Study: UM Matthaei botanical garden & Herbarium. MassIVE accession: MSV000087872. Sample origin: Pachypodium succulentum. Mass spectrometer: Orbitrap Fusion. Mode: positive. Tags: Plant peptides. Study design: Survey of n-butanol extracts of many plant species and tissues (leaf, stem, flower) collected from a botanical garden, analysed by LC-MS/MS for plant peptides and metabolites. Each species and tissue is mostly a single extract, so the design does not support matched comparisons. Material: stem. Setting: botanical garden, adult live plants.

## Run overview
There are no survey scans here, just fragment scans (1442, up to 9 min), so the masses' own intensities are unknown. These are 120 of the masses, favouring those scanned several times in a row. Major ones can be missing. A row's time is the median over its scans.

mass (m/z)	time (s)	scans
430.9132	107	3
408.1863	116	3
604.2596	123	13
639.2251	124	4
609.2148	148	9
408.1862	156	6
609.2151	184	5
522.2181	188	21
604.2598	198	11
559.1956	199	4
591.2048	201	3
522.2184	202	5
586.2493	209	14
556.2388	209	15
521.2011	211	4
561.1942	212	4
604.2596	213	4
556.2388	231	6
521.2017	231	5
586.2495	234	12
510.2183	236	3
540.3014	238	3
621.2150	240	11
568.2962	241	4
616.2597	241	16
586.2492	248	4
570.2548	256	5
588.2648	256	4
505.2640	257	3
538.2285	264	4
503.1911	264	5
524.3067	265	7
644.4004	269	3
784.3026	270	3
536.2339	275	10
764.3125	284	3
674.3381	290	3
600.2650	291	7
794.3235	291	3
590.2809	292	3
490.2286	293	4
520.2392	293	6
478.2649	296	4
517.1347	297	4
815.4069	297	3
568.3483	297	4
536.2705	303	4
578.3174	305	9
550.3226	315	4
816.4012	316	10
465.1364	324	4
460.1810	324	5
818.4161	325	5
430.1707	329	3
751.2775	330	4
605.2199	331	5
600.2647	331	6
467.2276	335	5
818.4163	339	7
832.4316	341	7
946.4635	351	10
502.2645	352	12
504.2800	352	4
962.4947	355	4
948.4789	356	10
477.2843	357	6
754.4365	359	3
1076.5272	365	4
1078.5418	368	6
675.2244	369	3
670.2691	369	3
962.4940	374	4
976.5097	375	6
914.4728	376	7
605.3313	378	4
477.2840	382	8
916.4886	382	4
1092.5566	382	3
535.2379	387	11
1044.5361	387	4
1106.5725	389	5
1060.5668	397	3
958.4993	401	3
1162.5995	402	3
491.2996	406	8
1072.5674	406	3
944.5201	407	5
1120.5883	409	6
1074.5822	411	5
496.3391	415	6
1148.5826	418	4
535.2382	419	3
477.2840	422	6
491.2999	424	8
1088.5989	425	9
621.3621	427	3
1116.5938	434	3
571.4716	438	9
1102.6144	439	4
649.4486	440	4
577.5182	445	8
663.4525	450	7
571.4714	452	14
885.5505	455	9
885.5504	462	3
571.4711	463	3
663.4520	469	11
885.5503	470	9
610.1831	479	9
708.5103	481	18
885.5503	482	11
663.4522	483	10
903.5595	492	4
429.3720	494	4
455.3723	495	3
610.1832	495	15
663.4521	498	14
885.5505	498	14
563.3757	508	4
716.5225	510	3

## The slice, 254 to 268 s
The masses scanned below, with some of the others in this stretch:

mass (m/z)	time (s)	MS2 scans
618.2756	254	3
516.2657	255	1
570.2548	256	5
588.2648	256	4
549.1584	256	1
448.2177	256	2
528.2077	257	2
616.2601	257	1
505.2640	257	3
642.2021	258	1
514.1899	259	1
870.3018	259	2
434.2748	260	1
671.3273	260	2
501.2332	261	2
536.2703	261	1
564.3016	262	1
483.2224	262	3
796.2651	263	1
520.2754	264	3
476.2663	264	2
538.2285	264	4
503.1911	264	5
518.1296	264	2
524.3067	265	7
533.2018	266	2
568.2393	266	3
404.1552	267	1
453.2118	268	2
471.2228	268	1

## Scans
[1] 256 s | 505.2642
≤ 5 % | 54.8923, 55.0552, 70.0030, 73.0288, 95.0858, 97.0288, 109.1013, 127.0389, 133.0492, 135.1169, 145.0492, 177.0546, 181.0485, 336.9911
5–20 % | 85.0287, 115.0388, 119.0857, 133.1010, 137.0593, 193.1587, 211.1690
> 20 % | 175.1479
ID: Composition C24H41O11+; not identified further.
Annotated peaks:
  m/z 211.1690 C13H23O2+
  m/z 193.1587 C13H21O+
  m/z 181.0485 C9H9O4+
  m/z 175.1479 C13H19+
  m/z 137.0593 C8H9O2+
  m/z 135.1169 C10H15+
  m/z 133.1010 C10H13+
  m/z 133.0492 C5H9O4+
  m/z 119.0857 C9H11+
  m/z 115.0388 C5H7O3+
  m/z 97.0288 C5H5O2+
  m/z 85.0287 C4H5O2+

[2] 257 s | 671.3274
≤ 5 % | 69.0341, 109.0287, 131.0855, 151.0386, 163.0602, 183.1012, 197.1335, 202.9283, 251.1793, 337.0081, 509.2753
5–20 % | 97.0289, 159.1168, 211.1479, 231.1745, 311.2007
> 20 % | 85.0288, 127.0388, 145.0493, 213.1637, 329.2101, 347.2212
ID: C33H51O14+; most likely C33H50O14 as [M+H]+. No structure assigned.
Annotated peaks:
  m/z 347.2212 C21H31O4+
  m/z 329.2101 C21H29O3+
  m/z 311.2007 C21H27O2+
  m/z 231.1745 C16H23O+
  m/z 213.1637 C16H21+
  m/z 211.1479 C16H19+
  m/z 183.1012 C10H15O3+
  m/z 159.1168 C12H15+
  m/z 131.0855 C10H11+
  m/z 127.0388 C6H7O3+
  m/z 97.0289 C5H5O2+
  m/z 85.0288 C4H5O2+

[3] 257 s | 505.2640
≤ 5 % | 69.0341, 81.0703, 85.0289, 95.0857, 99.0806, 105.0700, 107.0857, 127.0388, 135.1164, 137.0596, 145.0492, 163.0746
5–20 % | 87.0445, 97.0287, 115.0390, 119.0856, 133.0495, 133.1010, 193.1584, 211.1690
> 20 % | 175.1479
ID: Composition C24H41O11+; not identified further.
Annotated peaks:
  m/z 211.1690 C13H23O2+
  m/z 193.1584 C13H21O+
  m/z 175.1479 C13H19+
  m/z 133.1010 C10H13+
  m/z 133.0495 C5H9O4+
  m/z 119.0856 C9H11+
  m/z 115.0390 C5H7O3+
  m/z 97.0287 C5H5O2+
  m/z 87.0445 C4H7O2+

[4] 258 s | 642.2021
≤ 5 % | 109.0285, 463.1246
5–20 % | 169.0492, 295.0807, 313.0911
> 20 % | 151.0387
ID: C28H36NO16+; most likely C28H32O16 as [M+NH4]+. No structure assigned.
Ranked candidates for C28H32O16 [M+NH4]+:
  COc1cc2ccc1OC1OC(COC(=O)c3ccc(c(OC)c3)OC3OC(COC2=O)C(O)C(O)C3O)C(O)C(O)C1O, p=37%
  not listed, p=63%
Annotated peaks:
  m/z 313.0911 C14H17O8+
  m/z 295.0807 C14H15O7+
  m/z 169.0492 C8H9O4+
  m/z 151.0387 C8H7O3+

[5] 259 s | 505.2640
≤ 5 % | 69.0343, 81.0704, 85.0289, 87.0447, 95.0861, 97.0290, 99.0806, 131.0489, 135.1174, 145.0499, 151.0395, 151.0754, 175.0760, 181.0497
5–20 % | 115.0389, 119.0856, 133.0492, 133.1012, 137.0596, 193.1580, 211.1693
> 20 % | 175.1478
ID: Composition C24H41O11+; not identified further.
Annotated peaks:
  m/z 211.1693 C13H23O2+
  m/z 193.1580 C13H21O+
  m/z 175.1478 C13H19+
  m/z 137.0596 C8H9O2+
  m/z 133.1012 C10H13+
  m/z 133.0492 C5H9O4+
  m/z 119.0856 C9H11+
  m/z 115.0389 C5H7O3+
  m/z 97.0290 C5H5O2+
  m/z 87.0447 C4H7O2+
  m/z 69.0343 C4H5O+

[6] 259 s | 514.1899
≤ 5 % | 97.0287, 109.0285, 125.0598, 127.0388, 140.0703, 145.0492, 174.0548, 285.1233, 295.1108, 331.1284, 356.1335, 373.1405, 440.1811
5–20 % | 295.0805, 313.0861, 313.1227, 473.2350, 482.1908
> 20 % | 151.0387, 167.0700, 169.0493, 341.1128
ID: C23H32NO12+; most likely C23H28O12 as [M+NH4]+. No structure assigned.
Ranked candidates for C23H28O12 [M+NH4]+:
  COc1cc(C(=O)OCC2OC(Oc3c(OC)cc(CO)cc3OC)C(O)C(O)C2O)ccc1O (in silico), p=6%
  COc1cc(C(=O)OCC2OC(Oc3cc(OC)c(OC)c(OC)c3)C(O)C(O)C2O)ccc1O, p=4%
  COc1cc(C(=O)OCC2OC(OC3OC=CC4(O)CC5OC5(C)C34)C(O)C(O)C2O)ccc1O, p=3%
  not listed, p=87%
Annotated peaks:
  m/z 295.0805 C14H15O7+
  m/z 174.0548 C10H8NO2+
  m/z 169.0493 C8H9O4+
  m/z 167.0700 C9H11O3+
  m/z 151.0387 C8H7O3+

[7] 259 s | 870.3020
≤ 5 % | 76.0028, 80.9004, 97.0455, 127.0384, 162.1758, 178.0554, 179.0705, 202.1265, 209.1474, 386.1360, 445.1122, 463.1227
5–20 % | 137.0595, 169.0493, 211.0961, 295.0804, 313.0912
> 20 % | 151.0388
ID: Tentative composition C39H52NO21+.
Ranked candidates for C39H48O21 [M+NH4]+:
  COC(=O)C1=COC(OC2OC(CO)C(O)C(O)C2O)C(=CCOC(=O)c2ccc(OC3OC(CO)C(O)C(O)C3O)c(OC)c2)C1CC(=O)OCCc1ccc(O)cc1, p=14%
  not listed, p=86%
Annotated peaks:
  m/z 313.0912 C14H17O8+
  m/z 295.0804 C14H15O7+
  m/z 211.0961 C11H15O4+
  m/z 169.0493 C8H9O4+
  m/z 151.0388 C8H7O3+
  m/z 137.0595 C8H9O2+

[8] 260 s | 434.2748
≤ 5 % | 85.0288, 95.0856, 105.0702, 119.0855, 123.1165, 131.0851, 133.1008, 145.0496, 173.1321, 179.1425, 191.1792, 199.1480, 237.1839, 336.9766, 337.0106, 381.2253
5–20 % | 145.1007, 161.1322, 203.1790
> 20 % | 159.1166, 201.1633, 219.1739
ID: C21H40NO8+; most likely C21H36O8 as [M+NH4]+. No structure assigned.
Annotated peaks:
  m/z 381.2253 C21H33O6+ loss of 2 H2O + NH3
  m/z 219.1739 C15H23O+
  m/z 203.1790 C15H23+
  m/z 201.1633 C15H21+
  m/z 161.1322 C12H17+
  m/z 159.1166 C12H15+
  m/z 145.1007 C11H13+

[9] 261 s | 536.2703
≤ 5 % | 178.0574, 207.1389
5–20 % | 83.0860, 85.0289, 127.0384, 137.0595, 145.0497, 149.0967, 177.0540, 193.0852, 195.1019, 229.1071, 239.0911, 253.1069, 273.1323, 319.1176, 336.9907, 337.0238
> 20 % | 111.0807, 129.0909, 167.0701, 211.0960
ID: Tentative composition C24H42NO12+.
Annotated peaks:
  m/z 273.1323 C13H21O6+
  m/z 253.1069 C13H17O5+
  m/z 239.0911 C12H15O5+
  m/z 229.1071 C11H17O5+
  m/z 211.0960 C11H15O4+
  m/z 195.1019 C11H15O3+
  m/z 193.0852 C11H13O3+
  m/z 177.0540 C10H9O3+
  m/z 167.0701 C9H11O3+
  m/z 149.0967 C10H13O+
  m/z 137.0595 C8H9O2+
  m/z 129.0909 C7H13O2+
  m/z 127.0384 C6H7O3+
  m/z 111.0807 C7H11O+
  m/z 85.0289 C4H5O2+
  m/z 83.0860 C6H11+

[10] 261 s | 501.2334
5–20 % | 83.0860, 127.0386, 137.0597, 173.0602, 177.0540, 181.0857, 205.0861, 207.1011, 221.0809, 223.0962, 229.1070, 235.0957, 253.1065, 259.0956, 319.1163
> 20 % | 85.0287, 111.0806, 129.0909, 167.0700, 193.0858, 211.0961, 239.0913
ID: C25H33N4O7+; most likely C25H32N4O7 as [M+H]+. No structure assigned. A better scan would help confirm this.
Ranked candidates for C25H32N4O7 [M+H]+:
  CC(O)C(N)C(=O)NC(Cc1ccccc1)C(=O)NC(Cc1ccccc1)C(=O)NC(CO)C(=O)O (in silico), p=17%
  not listed, p=83%
Annotated peaks:
  m/z 319.1163 C17H19O6+
  m/z 259.0956 C15H15O4+
  m/z 253.1065 C13H17O5+
  m/z 239.0913 C12H15O5+
  m/z 235.0957 C13H15O4+
  m/z 229.1070 C11H17O5+
  m/z 223.0962 C12H15O4+
  m/z 221.0809 C12H13O4+
  m/z 211.0961 C11H15O4+
  m/z 207.1011 C12H15O3+
  m/z 205.0861 C12H13O3+
  m/z 193.0858 C11H13O3+
  m/z 181.0857 C10H13O3+
  m/z 177.0540 C10H9O3+
  m/z 173.0602 C11H9O2+
  m/z 167.0700 C9H11O3+
  m/z 137.0597 C8H9O2+
  m/z 129.0909 C7H13O2+
  m/z 127.0386 C6H7O3+
  m/z 111.0806 C7H11O+
  m/z 85.0287 C4H5O2+
  m/z 83.0860 C6H11+

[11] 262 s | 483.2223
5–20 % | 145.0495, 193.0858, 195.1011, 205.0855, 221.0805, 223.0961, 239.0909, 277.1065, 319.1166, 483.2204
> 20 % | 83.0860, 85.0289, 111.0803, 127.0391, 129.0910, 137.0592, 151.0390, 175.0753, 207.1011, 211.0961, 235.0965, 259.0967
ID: Elutes with scan 10, and the two masses fit one molecule, C25H32N4O7, as [M+H]+ there and [M+H-H2O]+ here. Going by this scan only: Tentative composition C24H35O10+.
Annotated peaks:
  m/z 483.2204 C24H35O10+ precursor
  m/z 319.1166 C17H19O6+
  m/z 277.1065 C15H17O5+
  m/z 259.0967 C15H15O4+
  m/z 239.0909 C12H15O5+
  m/z 235.0965 C13H15O4+
  m/z 223.0961 C12H15O4+
  m/z 221.0805 C12H13O4+
  m/z 211.0961 C11H15O4+
  m/z 207.1011 C12H15O3+
  m/z 205.0855 C12H13O3+
  m/z 195.1011 C11H15O3+
  m/z 193.0858 C11H13O3+
  m/z 175.0753 C11H11O2+
  m/z 151.0390 C8H7O3+
  m/z 137.0592 C8H9O2+
  m/z 129.0910 C7H13O2+
  m/z 127.0391 C6H7O3+
  m/z 111.0803 C7H11O+
  m/z 85.0289 C4H5O2+
  m/z 83.0860 C6H11+

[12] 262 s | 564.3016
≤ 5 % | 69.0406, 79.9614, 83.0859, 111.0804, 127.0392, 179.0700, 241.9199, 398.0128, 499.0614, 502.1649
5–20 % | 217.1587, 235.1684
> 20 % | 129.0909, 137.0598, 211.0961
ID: C26H46NO12+; most likely C26H42O12 as [M+NH4]+. No structure assigned. A better scan would help confirm this.
Annotated peaks:
  m/z 235.1684 C15H23O2+
  m/z 217.1587 C15H21O+
  m/z 211.0961 C11H15O4+
  m/z 137.0598 C8H9O2+
  m/z 129.0909 C7H13O2+
  m/z 111.0804 C7H11O+

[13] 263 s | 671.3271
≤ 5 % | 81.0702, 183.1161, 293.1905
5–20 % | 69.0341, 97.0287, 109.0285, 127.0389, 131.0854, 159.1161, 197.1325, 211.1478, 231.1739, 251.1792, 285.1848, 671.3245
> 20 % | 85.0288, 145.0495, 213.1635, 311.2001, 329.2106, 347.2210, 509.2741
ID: C33H51O14+; most likely C33H50O14 as [M+H]+. No structure assigned.
Annotated peaks:
  m/z 671.3245 C33H51O14+ precursor
  m/z 509.2741 C27H41O9+
  m/z 347.2210 C21H31O4+
  m/z 329.2106 C21H29O3+
  m/z 311.2001 C21H27O2+
  m/z 293.1905 C21H25O+
  m/z 285.1848 C19H25O2+
  m/z 251.1792 C19H23+
  m/z 231.1739 C16H23O+
  m/z 213.1635 C16H21+
  m/z 211.1478 C16H19+
  m/z 197.1325 C15H17+
  m/z 183.1161 C14H15+
  m/z 159.1161 C12H15+
  m/z 131.0854 C10H11+
  m/z 127.0389 C6H7O3+
  m/z 109.0285 C6H5O2+
  m/z 97.0287 C5H5O2+
  m/z 85.0288 C4H5O2+
  m/z 81.0702 C6H9+
  m/z 69.0341 C4H5O+

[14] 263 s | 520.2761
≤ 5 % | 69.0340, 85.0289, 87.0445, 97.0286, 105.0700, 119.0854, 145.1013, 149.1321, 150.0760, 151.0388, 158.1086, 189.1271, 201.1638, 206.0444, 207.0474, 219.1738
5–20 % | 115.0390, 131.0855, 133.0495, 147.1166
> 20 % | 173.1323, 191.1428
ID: Composition C24H42NO11+; not identified further.
Annotated peaks:
  m/z 191.1428 C13H19O+
  m/z 173.1323 C13H17+
  m/z 150.0760 C5H12NO4+
  m/z 147.1166 C11H15+
  m/z 145.1013 C11H13+
  m/z 133.0495 C5H9O4+
  m/z 131.0855 C10H11+
  m/z 115.0390 C5H7O3+

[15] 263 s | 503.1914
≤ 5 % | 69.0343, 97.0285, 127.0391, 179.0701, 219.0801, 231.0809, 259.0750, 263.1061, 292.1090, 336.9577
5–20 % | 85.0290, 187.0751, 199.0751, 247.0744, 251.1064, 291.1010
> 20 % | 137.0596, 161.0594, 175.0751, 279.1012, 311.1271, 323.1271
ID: Composition C26H31O10+; not identified further.
Annotated peaks:
  m/z 323.1271 C20H19O4+
  m/z 311.1271 C19H19O4+
  m/z 291.1010 C19H15O3+
  m/z 279.1012 C18H15O3+
  m/z 251.1064 C17H15O2+
  m/z 247.0744 C17H11O2+
  m/z 199.0751 C13H11O2+
  m/z 187.0751 C12H11O2+
  m/z 175.0751 C11H11O2+
  m/z 161.0594 C10H9O2+
  m/z 137.0596 C8H9O2+
  m/z 85.0290 C4H5O2+

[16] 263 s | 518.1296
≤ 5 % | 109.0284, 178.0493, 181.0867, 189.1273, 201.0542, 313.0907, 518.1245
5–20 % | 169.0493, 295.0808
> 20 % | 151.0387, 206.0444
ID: C24H24NO12+; most likely C24H23NO12 as [M+H]+. No structure assigned.
Annotated peaks:
  m/z 518.1245 C24H24NO12+ precursor
  m/z 313.0907 C14H17O8+
  m/z 295.0808 C14H15O7+
  m/z 206.0444 C10H8NO4+
  m/z 169.0493 C8H9O4+
  m/z 151.0387 C8H7O3+

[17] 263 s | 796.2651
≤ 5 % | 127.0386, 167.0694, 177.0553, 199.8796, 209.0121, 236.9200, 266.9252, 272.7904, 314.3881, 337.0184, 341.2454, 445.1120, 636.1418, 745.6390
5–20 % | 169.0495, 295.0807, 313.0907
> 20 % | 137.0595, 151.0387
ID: Tentative composition C36H46NO19+.
Annotated peaks:
  m/z 313.0907 C14H17O8+
  m/z 295.0807 C14H15O7+
  m/z 169.0495 C8H9O4+
  m/z 151.0387 C8H7O3+
  m/z 137.0595 C8H9O2+

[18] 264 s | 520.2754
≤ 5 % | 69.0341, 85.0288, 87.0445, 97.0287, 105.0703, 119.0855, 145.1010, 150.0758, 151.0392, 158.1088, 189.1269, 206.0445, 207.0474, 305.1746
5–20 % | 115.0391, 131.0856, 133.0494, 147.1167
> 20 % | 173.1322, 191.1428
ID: Composition C24H42NO11+; not identified further.
Annotated peaks:
  m/z 191.1428 C13H19O+
  m/z 173.1322 C13H17+
  m/z 150.0758 C5H12NO4+
  m/z 147.1167 C11H15+
  m/z 133.0494 C5H9O4+
  m/z 131.0856 C10H11+
  m/z 115.0391 C5H7O3+
  m/z 97.0287 C5H5O2+

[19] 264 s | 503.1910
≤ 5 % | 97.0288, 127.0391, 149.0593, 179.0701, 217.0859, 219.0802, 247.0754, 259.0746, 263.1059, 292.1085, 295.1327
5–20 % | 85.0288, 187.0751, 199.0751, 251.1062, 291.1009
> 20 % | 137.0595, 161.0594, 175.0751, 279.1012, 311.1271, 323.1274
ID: Composition C26H31O10+; not identified further.
Annotated peaks:
  m/z 323.1274 C20H19O4+
  m/z 311.1271 C19H19O4+
  m/z 291.1009 C19H15O3+
  m/z 279.1012 C18H15O3+
  m/z 251.1062 C17H15O2+
  m/z 199.0751 C13H11O2+
  m/z 187.0751 C12H11O2+
  m/z 175.0751 C11H11O2+
  m/z 161.0594 C10H9O2+
  m/z 137.0595 C8H9O2+
  m/z 85.0288 C4H5O2+

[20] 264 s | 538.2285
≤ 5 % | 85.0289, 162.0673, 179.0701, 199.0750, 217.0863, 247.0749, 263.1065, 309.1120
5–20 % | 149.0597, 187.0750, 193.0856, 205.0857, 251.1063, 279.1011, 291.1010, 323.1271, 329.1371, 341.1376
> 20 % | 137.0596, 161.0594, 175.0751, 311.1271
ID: Tentatively COc1cc(C2Oc3c(OC)cc(C=CCO)cc3C2COC2OC(CO)C(O)C(O)C2O)ccc1O or a related isomer (C26H32O11, [M+NH4]+).
Annotated peaks:
  m/z 341.1376 C20H21O5+
  m/z 329.1371 C19H21O5+
  m/z 311.1271 C19H19O4+
  m/z 291.1010 C19H15O3+
  m/z 279.1011 C18H15O3+
  m/z 251.1063 C17H15O2+
  m/z 205.0857 C12H13O3+
  m/z 193.0856 C11H13O3+
  m/z 187.0750 C12H11O2+
  m/z 175.0751 C11H11O2+
  m/z 161.0594 C10H9O2+
  m/z 149.0597 C9H9O2+
  m/z 137.0596 C8H9O2+

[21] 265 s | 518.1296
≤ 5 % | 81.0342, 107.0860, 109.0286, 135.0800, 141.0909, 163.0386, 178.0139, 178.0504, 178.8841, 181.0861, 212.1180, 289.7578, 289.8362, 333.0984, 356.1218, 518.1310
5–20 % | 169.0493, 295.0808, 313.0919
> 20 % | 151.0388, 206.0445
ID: C24H24NO12+; most likely C24H23NO12 as [M+H]+. No structure assigned.
Annotated peaks:
  m/z 518.1310 C24H24NO12+ precursor
  m/z 313.0919 C14H17O8+
  m/z 295.0808 C14H15O7+
  m/z 206.0445 C10H8NO4+
  m/z 169.0493 C8H9O4+
  m/z 151.0388 C8H7O3+

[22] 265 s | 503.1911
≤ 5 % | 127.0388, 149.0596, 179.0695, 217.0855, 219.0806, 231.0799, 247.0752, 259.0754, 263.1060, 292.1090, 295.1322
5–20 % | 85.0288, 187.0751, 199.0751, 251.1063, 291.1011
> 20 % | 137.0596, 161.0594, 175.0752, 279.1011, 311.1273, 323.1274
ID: Appears at about the same time as scan 20, and together they fit one molecule, C26H32O11, as [M+NH4]+ there and [M+H-H2O]+ here. The ion is then C26H31O10+.
Annotated peaks:
  m/z 323.1274 C20H19O4+
  m/z 311.1273 C19H19O4+
  m/z 291.1011 C19H15O3+
  m/z 279.1011 C18H15O3+
  m/z 263.1060 C18H15O2+
  m/z 251.1063 C17H15O2+
  m/z 199.0751 C13H11O2+
  m/z 187.0751 C12H11O2+
  m/z 175.0752 C11H11O2+
  m/z 161.0594 C10H9O2+
  m/z 137.0596 C8H9O2+
  m/z 85.0288 C4H5O2+

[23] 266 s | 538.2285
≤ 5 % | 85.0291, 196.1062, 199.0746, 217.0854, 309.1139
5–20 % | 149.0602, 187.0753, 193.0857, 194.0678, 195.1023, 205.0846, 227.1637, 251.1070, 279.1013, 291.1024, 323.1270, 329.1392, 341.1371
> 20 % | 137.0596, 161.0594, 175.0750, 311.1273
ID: Formula C26H32O11, ion [M+NH4]+. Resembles Dehydrodiconiferyl alcohol 4-O-beta-D-glucopyranoside (COc1cc(C2Oc3c(OC)cc(C=CCO)cc3C2CO)ccc1OC1OC(CO)C(O)C(O)C1O) but not peak for peak; possibly an isomer.
Annotated peaks:
  m/z 341.1371 C20H21O5+
  m/z 329.1392 C19H21O5+
  m/z 311.1273 C19H19O4+
  m/z 291.1024 C19H15O3+
  m/z 279.1013 C18H15O3+
  m/z 251.1070 C17H15O2+
  m/z 217.0854 C13H13O3+
  m/z 199.0746 C13H11O2+
  m/z 193.0857 C11H13O3+
  m/z 187.0753 C12H11O2+
  m/z 175.0750 C11H11O2+
  m/z 161.0594 C10H9O2+
  m/z 149.0602 C9H9O2+
  m/z 137.0596 C8H9O2+
  m/z 85.0291 C4H5O2+

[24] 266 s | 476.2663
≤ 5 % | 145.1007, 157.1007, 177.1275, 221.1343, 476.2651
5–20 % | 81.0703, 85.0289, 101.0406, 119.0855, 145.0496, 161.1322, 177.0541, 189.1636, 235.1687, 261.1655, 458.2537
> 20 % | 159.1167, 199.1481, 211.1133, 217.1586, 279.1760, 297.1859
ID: Low-mass fragments fit 161.1322 C12H17+, 159.1167 C12H15+, 119.0855 C9H11+, 85.0289 C4H5O2+, 81.0703 C6H9+.

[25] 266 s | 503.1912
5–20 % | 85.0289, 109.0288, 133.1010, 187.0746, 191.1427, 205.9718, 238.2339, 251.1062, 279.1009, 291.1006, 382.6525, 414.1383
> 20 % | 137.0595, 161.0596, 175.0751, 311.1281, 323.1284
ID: Comes out with scan 20, and the two masses fit one molecule, C26H32O11, as [M+NH4]+ there and [M+H-H2O]+ here. That would make the ion C26H31O10+.
Annotated peaks:
  m/z 323.1284 C20H19O4+
  m/z 311.1281 C19H19O4+
  m/z 291.1006 C19H15O3+
  m/z 279.1009 C18H15O3+
  m/z 251.1062 C17H15O2+
  m/z 191.1427 C13H19O+
  m/z 187.0746 C12H11O2+
  m/z 175.0751 C11H11O2+
  m/z 161.0596 C10H9O2+
  m/z 137.0595 C8H9O2+
  m/z 133.1010 C10H13+
  m/z 109.0288 C6H5O2+
  m/z 85.0289 C4H5O2+

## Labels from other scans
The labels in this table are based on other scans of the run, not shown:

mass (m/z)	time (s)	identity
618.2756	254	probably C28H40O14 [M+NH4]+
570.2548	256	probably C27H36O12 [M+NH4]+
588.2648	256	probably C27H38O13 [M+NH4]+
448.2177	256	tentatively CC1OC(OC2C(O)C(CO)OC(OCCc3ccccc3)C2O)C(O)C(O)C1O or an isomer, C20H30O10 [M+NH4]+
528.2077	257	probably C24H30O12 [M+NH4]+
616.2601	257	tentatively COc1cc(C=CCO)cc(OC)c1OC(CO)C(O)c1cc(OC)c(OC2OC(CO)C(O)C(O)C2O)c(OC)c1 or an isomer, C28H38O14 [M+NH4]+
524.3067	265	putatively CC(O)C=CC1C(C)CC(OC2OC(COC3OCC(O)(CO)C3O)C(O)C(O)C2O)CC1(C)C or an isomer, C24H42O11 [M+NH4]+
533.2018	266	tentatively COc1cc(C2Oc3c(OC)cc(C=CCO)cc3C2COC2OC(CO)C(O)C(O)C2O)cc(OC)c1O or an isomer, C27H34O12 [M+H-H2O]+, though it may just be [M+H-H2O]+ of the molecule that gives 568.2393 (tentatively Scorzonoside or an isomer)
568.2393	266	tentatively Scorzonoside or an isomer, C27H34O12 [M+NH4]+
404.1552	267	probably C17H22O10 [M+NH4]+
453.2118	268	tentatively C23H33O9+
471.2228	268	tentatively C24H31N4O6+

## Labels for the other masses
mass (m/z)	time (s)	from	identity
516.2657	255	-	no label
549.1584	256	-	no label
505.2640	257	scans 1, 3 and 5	C24H41O11+
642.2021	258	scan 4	probably C28H32O16 [M+NH4]+
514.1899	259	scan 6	probably C23H28O12 [M+NH4]+
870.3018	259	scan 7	tentatively C39H52NO21+
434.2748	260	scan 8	probably C21H36O8 [M+NH4]+
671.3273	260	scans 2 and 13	probably C33H50O14 [M+H]+
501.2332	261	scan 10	probably C25H32N4O7 [M+H]+
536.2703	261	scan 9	tentatively C24H42NO12+
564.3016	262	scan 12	probably C26H42O12 [M+NH4]+
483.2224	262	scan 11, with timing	tentatively C24H35O10+, though it may just be [M+H-H2O]+ of the molecule that gives 501.2332 (C25H32N4O7)
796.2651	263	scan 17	tentatively C36H46NO19+
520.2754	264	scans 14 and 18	C24H42NO11+
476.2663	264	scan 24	no label
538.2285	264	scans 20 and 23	tentatively COc1cc(C2Oc3c(OC)cc(C=CCO)cc3C2COC2OC(CO)C(O)C(O)C2O)ccc1O or an isomer, C26H32O11 [M+NH4]+
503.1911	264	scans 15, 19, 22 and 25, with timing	probably [M+H-H2O]+ of the molecule that gives 538.2285 (C26H32O11)
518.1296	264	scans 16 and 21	probably C24H23NO12 [M+H]+

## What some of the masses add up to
- At 264 s, 2 masses probably come from one molecule, tentatively COc1cc(C2Oc3c(OC)cc(C=CCO)cc3C2COC2OC(CO)C(O)C(O)C2O)ccc1O or an isomer (C26H32O11): 538.2285 [M+NH4]+ and 503.1911 [M+H-H2O]+.